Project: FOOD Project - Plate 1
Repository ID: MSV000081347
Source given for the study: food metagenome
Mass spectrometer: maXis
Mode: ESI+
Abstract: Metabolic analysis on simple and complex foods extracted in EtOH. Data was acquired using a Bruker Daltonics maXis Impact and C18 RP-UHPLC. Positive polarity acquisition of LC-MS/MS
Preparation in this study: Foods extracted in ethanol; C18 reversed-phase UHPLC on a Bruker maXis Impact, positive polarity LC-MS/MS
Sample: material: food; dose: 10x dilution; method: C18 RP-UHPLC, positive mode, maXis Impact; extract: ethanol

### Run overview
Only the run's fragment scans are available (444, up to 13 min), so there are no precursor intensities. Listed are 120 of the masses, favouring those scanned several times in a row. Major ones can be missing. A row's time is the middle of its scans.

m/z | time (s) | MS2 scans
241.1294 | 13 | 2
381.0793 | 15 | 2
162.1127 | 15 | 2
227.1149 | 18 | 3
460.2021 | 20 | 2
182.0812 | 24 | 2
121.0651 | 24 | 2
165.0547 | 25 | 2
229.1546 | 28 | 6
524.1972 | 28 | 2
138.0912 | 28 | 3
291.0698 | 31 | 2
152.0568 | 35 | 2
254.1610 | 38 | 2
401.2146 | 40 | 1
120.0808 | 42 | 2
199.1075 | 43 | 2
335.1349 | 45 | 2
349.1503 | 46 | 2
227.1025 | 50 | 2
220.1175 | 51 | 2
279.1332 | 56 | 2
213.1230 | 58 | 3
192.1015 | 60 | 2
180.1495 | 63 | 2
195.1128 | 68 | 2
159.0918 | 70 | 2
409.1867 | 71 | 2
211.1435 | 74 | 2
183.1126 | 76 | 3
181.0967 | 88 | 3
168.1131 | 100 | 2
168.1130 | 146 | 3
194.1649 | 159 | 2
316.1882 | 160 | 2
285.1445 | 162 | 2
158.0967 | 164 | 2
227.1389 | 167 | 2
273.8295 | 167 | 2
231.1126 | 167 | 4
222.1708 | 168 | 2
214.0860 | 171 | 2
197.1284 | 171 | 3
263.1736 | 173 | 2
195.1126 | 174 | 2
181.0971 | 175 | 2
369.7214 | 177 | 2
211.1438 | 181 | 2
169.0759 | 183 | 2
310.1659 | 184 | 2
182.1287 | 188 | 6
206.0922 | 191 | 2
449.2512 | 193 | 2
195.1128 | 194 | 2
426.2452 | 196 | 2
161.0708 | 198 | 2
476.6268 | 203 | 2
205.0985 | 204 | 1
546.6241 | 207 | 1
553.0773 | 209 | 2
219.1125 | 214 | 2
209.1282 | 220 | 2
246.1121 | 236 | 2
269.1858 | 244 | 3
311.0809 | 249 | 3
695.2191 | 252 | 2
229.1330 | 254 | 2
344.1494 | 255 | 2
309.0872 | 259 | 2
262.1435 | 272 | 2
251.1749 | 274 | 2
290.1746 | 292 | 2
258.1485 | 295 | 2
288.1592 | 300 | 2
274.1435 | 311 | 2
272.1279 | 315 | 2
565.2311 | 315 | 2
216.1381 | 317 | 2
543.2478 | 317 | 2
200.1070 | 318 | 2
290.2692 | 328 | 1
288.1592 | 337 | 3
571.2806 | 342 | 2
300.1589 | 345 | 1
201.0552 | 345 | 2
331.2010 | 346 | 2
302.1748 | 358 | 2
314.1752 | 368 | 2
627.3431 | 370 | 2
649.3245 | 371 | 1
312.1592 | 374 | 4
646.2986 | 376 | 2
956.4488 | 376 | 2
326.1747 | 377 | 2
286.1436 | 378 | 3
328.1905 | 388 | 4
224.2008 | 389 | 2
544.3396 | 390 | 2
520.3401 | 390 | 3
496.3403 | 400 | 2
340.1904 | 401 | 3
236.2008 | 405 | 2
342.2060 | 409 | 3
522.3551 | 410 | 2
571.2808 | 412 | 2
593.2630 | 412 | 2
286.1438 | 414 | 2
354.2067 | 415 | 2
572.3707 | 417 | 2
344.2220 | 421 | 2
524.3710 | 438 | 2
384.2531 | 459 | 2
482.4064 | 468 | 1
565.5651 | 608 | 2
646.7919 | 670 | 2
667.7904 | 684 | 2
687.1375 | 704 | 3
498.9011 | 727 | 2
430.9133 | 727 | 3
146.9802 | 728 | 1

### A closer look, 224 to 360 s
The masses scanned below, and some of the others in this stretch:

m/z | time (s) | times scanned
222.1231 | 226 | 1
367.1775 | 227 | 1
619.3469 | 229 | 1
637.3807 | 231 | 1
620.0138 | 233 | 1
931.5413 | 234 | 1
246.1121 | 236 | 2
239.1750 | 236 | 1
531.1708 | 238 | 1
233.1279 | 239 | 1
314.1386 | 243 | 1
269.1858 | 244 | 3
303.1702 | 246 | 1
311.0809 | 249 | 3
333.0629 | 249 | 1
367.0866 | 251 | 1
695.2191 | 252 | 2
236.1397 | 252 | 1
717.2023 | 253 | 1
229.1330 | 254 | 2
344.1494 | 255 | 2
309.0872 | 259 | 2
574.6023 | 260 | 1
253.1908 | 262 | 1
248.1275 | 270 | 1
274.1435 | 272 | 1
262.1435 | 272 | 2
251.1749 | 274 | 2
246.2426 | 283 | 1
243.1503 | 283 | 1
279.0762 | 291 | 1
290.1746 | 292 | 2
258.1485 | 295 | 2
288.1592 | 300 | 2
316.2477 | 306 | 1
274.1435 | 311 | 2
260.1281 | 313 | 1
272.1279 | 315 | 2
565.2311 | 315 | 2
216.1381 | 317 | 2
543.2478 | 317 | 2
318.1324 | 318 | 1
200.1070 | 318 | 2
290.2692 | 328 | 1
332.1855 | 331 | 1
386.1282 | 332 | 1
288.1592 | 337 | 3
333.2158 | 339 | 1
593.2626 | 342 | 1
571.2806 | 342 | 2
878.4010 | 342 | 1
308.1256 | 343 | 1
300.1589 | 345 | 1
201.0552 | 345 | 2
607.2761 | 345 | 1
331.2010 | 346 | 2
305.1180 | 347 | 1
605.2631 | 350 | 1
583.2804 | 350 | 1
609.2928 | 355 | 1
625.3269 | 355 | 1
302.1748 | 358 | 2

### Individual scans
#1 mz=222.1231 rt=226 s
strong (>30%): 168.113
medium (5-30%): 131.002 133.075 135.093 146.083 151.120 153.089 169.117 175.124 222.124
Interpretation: Low-mass fragments fit 168.113 C8H14N3O+. Formula candidates: C11H16N3O2+ 0.10.

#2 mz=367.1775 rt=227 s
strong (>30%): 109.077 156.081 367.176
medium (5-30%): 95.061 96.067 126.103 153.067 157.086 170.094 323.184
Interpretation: Low-mass fragments fit 156.081 C11H10N+, 109.077 C6H9N2+, 95.061 C5H7N2+.

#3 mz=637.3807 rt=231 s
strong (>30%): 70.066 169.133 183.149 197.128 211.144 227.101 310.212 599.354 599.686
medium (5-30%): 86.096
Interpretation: Low-mass fragments fit 86.096 C5H12N+. Possible markers: 86.096 (leucine or isoleucine immonium).

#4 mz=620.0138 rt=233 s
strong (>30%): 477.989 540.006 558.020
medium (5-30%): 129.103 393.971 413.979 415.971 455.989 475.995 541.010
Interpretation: Not annotated.

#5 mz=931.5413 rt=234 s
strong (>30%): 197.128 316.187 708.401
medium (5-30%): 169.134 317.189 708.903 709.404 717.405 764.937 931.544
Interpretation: Low-mass fragments fit 169.134 C9H17N2O+.

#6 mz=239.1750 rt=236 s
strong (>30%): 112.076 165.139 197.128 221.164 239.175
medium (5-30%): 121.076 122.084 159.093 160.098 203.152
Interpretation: Ion C13H23N2O2+, likely [M+H]+ of C13H22N2O2; structure open. Estimated probability 0.75.
Assigned peaks:
112.076 C6H10NO+
121.076 C7H9N2+
122.084 C7H10N2+•
165.139 C10H17N2+ loss of C3H6O2
197.128 C10H17N2O2+ loss of C3H6
239.175 C13H23N2O2+ precursor

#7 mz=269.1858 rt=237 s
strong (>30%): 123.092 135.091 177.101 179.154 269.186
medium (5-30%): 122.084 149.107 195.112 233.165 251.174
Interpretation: Best ion formula, uncertain: C14H25N2O3+. Estimated probability 0.56.
Assigned peaks:
122.084 C7H10N2+•
123.092 C7H11N2+
135.091 C8H11N2+
149.107 C9H13N2+
179.154 C11H19N2+ loss of C3H6O3
195.112 C10H15N2O2+ loss of C4H10O
233.165 C14H21N2O+ loss of 2 H2O
251.174 C14H23N2O2+ loss of H2O
269.186 C14H25N2O3+ precursor
Candidates for C14H24N2O3 [M+H]+, with the chance of each:
CC(C)(C)C(c1cnc[nH]1)C(C)(C)C(O)C(=O)CO: 35%
1-(4-methoxyoxan-4-yl)-2-(1-propan-2-ylpyrazol-3-yl)ethanol, COC1(C(O)Cc2ccn(C(C)C)n2)CCOCC1: 3%
other: 62%

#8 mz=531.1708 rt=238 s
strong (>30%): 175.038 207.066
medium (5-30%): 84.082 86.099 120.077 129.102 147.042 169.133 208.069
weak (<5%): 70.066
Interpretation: Precursor loses C12H20O10 to 207.066. Low-mass fragments fit 129.102 C6H13N2O+. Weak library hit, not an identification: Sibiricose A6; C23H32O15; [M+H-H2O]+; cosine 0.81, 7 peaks.

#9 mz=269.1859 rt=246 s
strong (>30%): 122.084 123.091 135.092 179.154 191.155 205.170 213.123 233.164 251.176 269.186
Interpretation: Ion C14H25N2O3+, likely [M+H]+ of C14H24N2O3; structure open. Estimated probability 0.99.
Assigned peaks:
122.084 C7H10N2+•
123.091 C7H11N2+
135.092 C8H11N2+
179.154 C11H19N2+ loss of C3H6O3
191.155 C12H19N2+ loss of C2H6O3
205.170 C13H21N2+ loss of CH2O2 + H2O
213.123 C10H17N2O3+ loss of C4H8
233.164 C14H21N2O+ loss of 2 H2O
251.176 C14H23N2O2+ loss of H2O
269.186 C14H25N2O3+ precursor

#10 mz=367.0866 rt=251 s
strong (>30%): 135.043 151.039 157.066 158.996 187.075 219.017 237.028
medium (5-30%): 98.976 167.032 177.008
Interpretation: Probably not a sample metabolite as such: calcium adduct ion, CaC7H23N2O12+. Estimated probability 0.55.

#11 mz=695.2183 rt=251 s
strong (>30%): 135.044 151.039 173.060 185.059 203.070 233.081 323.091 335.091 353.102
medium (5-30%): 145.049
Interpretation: Ion C32H39O17+, likely [M+H]+ of C32H38O17; structure open. Estimated probability 0.98.
Assigned peaks:
135.044 C8H7O2+
145.049 C6H9O4+
151.039 C8H7O3+
173.060 C11H9O2+
185.059 C12H9O2+
203.070 C12H11O3+
233.081 C13H13O4+
323.091 C19H15O5+
335.091 C20H15O5+
353.102 C20H17O6+
Candidates for C32H38O17 [M+H]+, with the chance of each:
Neocuscutoside C, OCC1OC(OCC2OC(Oc3cc4c(cc3C3OCC5C(c6ccc7c(c6)OCO7)OCC35)OCO4)C(O)C(O)C2O)C(O)C(O)C1O: 20%
Sesaminol glucosyl-(1->2)-glucoside, OCC1OC(OC2C(Oc3cc4c(cc3C3OCC5C(c6ccc7c(c6)OCO7)OCC35)OCO4)OC(CO)C(O)C2O)C(O)C(O)C1O: 16%
OCC1OC(OC2C(CO)OC(Oc3cc4c(cc3C3OCC5C(c6ccc7c(c6)OCO7)OCC35)OCO4)C(O)C2O)C(O)C(O)C1O: 7%
OCC1OC(OC2C(O)C(CO)OC(Oc3cc4c(cc3C3OCC5C(c6ccc7c(c6)OCO7)OCC35)OCO4)C2O)C(O)C(O)C1O: 4%
other: 53%

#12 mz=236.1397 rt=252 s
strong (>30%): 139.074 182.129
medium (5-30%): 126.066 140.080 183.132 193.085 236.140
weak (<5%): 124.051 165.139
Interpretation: Low-mass fragments fit 126.066 C5H8N3O+. Formula candidates: C12H18N3O2+ 0.39.

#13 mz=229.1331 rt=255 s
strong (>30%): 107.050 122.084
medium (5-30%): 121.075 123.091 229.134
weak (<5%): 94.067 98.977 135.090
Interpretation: Ion C14H17N2O+, likely [M+H]+ of C14H16N2O; structure open. Estimated probability 1.00.
Assigned peaks:
107.050 C7H7O+
122.084 C7H10N2+•
123.091 C7H11N2+
229.134 C14H17N2O+ precursor

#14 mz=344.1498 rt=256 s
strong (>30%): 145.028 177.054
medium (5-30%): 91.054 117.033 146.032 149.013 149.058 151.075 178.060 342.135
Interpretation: Level 2: n-feruloyl-3-methoxytyramine | C19H21NO5 | [M+H]+ | c1c(CCN=C(O)C=Cc2ccc(O)c(OC)c2)ccc(O)c1OC.
Assigned peaks:
117.033 C8H5O+
145.028 C9H5O2+
151.075 C9H11O2+
177.054 C10H9O3+

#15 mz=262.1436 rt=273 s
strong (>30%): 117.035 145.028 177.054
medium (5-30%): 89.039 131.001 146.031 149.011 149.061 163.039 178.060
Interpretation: Ion formula C15H20NO3+; adduct and structure open. Estimated probability 1.00.
Assigned peaks:
89.039 C7H5+
145.028 C9H5O2+
163.039 C9H7O3+ loss of C6H13N
177.054 C10H9O3+ loss of C5H11N

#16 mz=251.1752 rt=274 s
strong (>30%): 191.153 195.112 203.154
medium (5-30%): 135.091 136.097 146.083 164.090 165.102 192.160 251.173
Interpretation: Ion C14H23N2O2+, likely [M+H]+ of C14H22N2O2; structure open. Estimated probability 0.77.
Assigned peaks:
135.091 C8H11N2+
146.083 C9H10N2+•
165.102 C9H13N2O+ loss of C5H10O
195.112 C10H15N2O2+ loss of C4H8
203.154 C13H19N2+ loss of CH4O2
251.173 C14H23N2O2+ precursor

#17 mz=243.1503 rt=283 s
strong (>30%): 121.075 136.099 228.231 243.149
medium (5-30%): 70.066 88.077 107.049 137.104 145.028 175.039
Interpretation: Low-mass fragments fit 121.075 C7H9N2+.

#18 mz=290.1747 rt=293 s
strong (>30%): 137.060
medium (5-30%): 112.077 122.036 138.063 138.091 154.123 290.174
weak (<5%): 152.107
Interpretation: Ion formula C17H24NO3+; adduct and structure open. Estimated probability 0.99.
Assigned peaks:
112.077 C6H10NO+
137.060 C8H9O2+
138.091 C8H12NO+
154.123 C9H16NO+
290.174 C17H24NO3+ precursor

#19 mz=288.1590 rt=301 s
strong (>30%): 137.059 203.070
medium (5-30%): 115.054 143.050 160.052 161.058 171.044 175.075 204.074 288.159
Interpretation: Ion formula C17H22NO3+; adduct and structure open. Estimated probability 1.00. Likely class: Phenols.
Assigned peaks:
115.054 C9H7+
137.059 C8H9O2+
143.050 C10H7O+
160.052 C10H8O2+•
171.044 C11H7O2+
175.075 C11H11O2+
203.070 C12H11O3+ loss of C5H11N
288.159 C17H22NO3+ precursor

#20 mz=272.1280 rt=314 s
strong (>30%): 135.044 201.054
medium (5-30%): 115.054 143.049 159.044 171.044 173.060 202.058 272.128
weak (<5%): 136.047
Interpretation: C16H17NO3, seen as [M+H]+. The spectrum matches Piperyline, O=C(C=CC=Cc1ccc2c(c1)OCO2)N1CCCC1 (MSI level 2).
Assigned peaks:
115.054 C9H7+
135.044 C8H7O2+
143.049 C10H7O+
159.044 C10H7O2+
171.044 C11H7O2+
173.060 C11H9O2+ (piece *C=CC=Cc1ccc2c(c1)OCO2)
201.054 C12H9O3+ (piece *C(=O)C=CC=Cc1ccc2c(c1)OCO2)
272.128 C16H18NO3+ precursor

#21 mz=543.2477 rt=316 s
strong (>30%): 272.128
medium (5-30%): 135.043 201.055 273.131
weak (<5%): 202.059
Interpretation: Appears at about the same time as scan 20, and the two masses fit one molecule, C16H17NO3, as [M+H]+ there and [2M+H]+ here. That would make the ion C32H35N2O6+.
Assigned peaks:
135.043 C8H7O2+
201.055 C12H9O3+
272.128 C16H18NO3+

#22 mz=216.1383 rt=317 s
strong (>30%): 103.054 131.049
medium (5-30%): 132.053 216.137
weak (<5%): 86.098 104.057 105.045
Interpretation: Ion formula C14H18NO+; adduct and structure open. Estimated probability 1.00. Likely class: Cinnamic acids and derivatives.
Assigned peaks:
103.054 C8H7+
131.049 C9H7O+ loss of C5H11N
216.137 C14H18NO+ precursor

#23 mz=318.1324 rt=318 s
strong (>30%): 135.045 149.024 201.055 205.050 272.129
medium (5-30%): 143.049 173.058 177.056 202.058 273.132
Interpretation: [M+H]+ of C17H19NO5; best candidate, uncertain: Piperodione, O=C(CCC(=O)c1ccc2c(c1)OCO2)C(=O)N1CCCCC1. Estimated probability 0.55.
Assigned peaks:
135.045 C8H7O2+
143.049 C10H7O+
149.024 C8H5O3+
201.055 C12H9O3+
205.050 C11H9O4+
272.129 C16H18NO3+ loss of CH2O2
Candidates for C17H19NO5 [M+H]+, with the chance of each:
Piperodione, O=C(CCC(=O)c1ccc2c(c1)OCO2)C(=O)N1CCCCC1: 55%
CC(C)C(NC(=O)C=CC=Cc1ccc2c(c1)OCO2)C(=O)O: 3%
other: 42%

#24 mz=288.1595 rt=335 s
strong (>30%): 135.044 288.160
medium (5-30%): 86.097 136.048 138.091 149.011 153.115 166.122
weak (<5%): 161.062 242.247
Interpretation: [M+H]+ of Piperanine (C17H21NO3); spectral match. O=C(C=CCCc1ccc2c(c1)OCO2)N1CCCCC1.
Assigned peaks:
135.044 C8H7O2+ methylenedioxybenzyl or methoxybenzoyl
138.091 C8H12NO+ (piece *C=CC(=O)N1CCCCC1)
166.122 C10H16NO+ (piece *CCC=CC(=O)N1CCCCC1)
288.160 C17H22NO3+ precursor

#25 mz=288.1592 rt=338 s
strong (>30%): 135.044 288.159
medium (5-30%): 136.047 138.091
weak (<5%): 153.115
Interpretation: [M+H]+, C17H21NO3, O=C(C=CCCc1ccc2c(c1)OCO2)N1CCCCC1, Piperanine [level 2].
Assigned peaks:
135.044 C8H7O2+ methylenedioxybenzyl or methoxybenzoyl
138.091 C8H12NO+ (piece *C=CC(=O)N1CCCCC1)
288.159 C17H22NO3+ precursor

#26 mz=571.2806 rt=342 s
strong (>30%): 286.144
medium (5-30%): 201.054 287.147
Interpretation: Ion formula C34H39N2O6+; adduct and structure open. Estimated probability 1.00.
Assigned peaks:
201.054 C12H9O3+
286.144 C17H20NO3+

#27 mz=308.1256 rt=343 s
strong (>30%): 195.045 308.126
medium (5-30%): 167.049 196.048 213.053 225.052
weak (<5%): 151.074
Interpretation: Probably not a sample metabolite as such: calcium adduct ion, CaC10H24N2O6+. Estimated probability 0.62.

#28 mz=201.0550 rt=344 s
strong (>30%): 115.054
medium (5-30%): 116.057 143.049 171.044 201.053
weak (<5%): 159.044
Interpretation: Ion formula C12H9O3+; adduct and structure open. Estimated probability 1.00. Likely class: Benzodioxoles.
Assigned peaks:
115.054 C9H7+ loss of C3H2O3
143.049 C10H7O+ loss of C2H2O2
171.044 C11H7O2+ loss of CH2O
201.053 C12H9O3+ precursor

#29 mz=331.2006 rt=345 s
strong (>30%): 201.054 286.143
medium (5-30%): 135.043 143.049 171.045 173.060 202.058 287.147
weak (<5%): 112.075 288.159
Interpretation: Ion C19H27N2O3+, likely [M+H]+ of C19H26N2O3; structure open. Estimated probability 0.99. Likely class: Benzodioxoles.
Assigned peaks:
135.043 C8H7O2+
143.049 C10H7O+
171.045 C11H7O2+
173.060 C11H9O2+
201.054 C12H9O3+
286.143 C17H20NO3+ loss of C2H7N

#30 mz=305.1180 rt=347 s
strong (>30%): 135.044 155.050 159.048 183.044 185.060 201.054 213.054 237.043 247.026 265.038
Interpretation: Best ion formula, uncertain: C20H17O3+. Much of the strong signal is not assigned to this ion.

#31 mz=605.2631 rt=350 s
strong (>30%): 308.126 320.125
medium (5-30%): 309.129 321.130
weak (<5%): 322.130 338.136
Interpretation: Ion C35H38N2NaO6+, likely [M+Na]+ of C35H38N2O6; structure open. Another ion of the same compound would help confirm this. Estimated probability 0.87.
Assigned peaks:
308.126 C17H19NNaO3+
320.125 C18H19NNaO3+
338.136 C18H21NNaO4+

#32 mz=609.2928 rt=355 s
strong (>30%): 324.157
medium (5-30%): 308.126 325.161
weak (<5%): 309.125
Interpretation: Formula candidates: C35H42N2NaO6+ 0.09.

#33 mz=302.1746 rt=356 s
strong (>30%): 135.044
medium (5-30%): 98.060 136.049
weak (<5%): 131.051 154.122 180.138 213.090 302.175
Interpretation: Formula candidates: C18H24NO3+ 0.88. Top candidate: [M+H]+ of C18H23NO3. Under C18H24NO3+: fragments: 180.138 C11H18NO+, 154.122 C9H16NO+, 135.044 C8H7O2+, 98.060 C5H8NO+.

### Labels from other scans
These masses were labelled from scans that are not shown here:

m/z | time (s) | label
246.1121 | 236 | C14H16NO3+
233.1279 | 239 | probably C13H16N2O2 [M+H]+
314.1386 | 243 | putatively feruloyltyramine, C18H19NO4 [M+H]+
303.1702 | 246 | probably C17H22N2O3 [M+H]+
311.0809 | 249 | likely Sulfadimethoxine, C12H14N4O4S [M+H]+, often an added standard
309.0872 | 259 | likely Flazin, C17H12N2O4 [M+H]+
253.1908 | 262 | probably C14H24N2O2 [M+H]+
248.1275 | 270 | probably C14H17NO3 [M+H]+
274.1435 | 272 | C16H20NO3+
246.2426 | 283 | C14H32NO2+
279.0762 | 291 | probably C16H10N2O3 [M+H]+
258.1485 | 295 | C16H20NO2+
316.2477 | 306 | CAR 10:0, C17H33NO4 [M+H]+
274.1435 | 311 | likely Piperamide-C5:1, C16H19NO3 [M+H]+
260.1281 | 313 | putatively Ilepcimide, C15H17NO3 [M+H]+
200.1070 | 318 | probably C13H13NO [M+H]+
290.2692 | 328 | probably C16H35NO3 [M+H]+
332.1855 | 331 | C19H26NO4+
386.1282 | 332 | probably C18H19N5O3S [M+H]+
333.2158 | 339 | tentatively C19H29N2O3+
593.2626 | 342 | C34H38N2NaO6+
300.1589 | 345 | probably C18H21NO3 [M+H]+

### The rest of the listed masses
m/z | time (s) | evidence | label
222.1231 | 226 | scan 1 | unknown
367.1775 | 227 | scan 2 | unknown
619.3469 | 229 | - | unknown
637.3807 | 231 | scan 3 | unknown
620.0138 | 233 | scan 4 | unknown
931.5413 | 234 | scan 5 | unknown
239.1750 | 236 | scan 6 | probably C13H22N2O2 [M+H]+
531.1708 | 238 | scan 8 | unknown
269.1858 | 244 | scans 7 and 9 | probably C14H24N2O3 [M+H]+
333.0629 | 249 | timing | probably [M+Na]+ of the molecule that gives 311.0809 (likely Sulfadimethoxine), often an added standard
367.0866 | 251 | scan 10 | probably a calcium adduct ion
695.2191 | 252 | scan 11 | probably C32H38O17 [M+H]+
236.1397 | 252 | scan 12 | unknown
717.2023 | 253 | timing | probably [M+Na]+ of the molecule that gives 695.2191 (C32H38O17)
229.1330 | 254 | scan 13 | probably C14H16N2O [M+H]+
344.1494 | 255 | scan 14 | putatively n-feruloyl-3-methoxytyramine, C19H21NO5 [M+H]+
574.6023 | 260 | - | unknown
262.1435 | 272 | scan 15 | C15H20NO3+
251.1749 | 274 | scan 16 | probably C14H22N2O2 [M+H]+
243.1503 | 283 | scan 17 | unknown
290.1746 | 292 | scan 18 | C17H24NO3+
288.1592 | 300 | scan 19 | C17H22NO3+
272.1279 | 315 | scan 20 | putatively Piperyline, C16H17NO3 [M+H]+
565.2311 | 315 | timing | probably [2M+Na]+ of the molecule that gives 272.1279 (putatively Piperyline)
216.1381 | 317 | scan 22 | C14H18NO+
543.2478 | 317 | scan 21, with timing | probably [2M+H]+ of the molecule that gives 272.1279 (putatively Piperyline)
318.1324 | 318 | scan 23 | tentatively Piperodione, C17H19NO5 [M+H]+
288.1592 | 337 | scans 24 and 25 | putatively Piperanine, C17H21NO3 [M+H]+
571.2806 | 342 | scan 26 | C34H39N2O6+
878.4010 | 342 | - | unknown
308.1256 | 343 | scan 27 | probably a calcium adduct ion
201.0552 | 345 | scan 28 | C12H9O3+
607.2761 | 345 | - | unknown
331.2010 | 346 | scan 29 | probably C19H26N2O3 [M+H]+
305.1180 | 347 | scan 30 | tentatively C20H17O3+ (the spectrum may be mixed)
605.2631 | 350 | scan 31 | probably C35H38N2O6 [M+Na]+
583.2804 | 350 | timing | probably [M+H]+ of the molecule that gives 605.2631 (C35H38N2O6)
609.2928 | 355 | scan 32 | unknown
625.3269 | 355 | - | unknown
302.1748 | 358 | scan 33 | unknown

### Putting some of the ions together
- At 249 s, 2 masses probably come from one molecule, likely Sulfadimethoxine (C12H14N4O4S), often an added standard: 311.0809 [M+H]+ and 333.0629 [M+Na]+.
- At 252 s, 2 masses probably come from one molecule, C32H38O17: 695.2191 [M+H]+ and 717.2023 [M+Na]+.
- At 315 s, 3 masses probably come from one molecule, putatively Piperyline (C16H17NO3): 272.1279 [M+H]+, 543.2478 [2M+H]+ and 565.2311 [2M+Na]+.
- At 350 s, 2 masses probably come from one molecule, C35H38N2O6: 605.2631 [M+Na]+ and 583.2804 [M+H]+.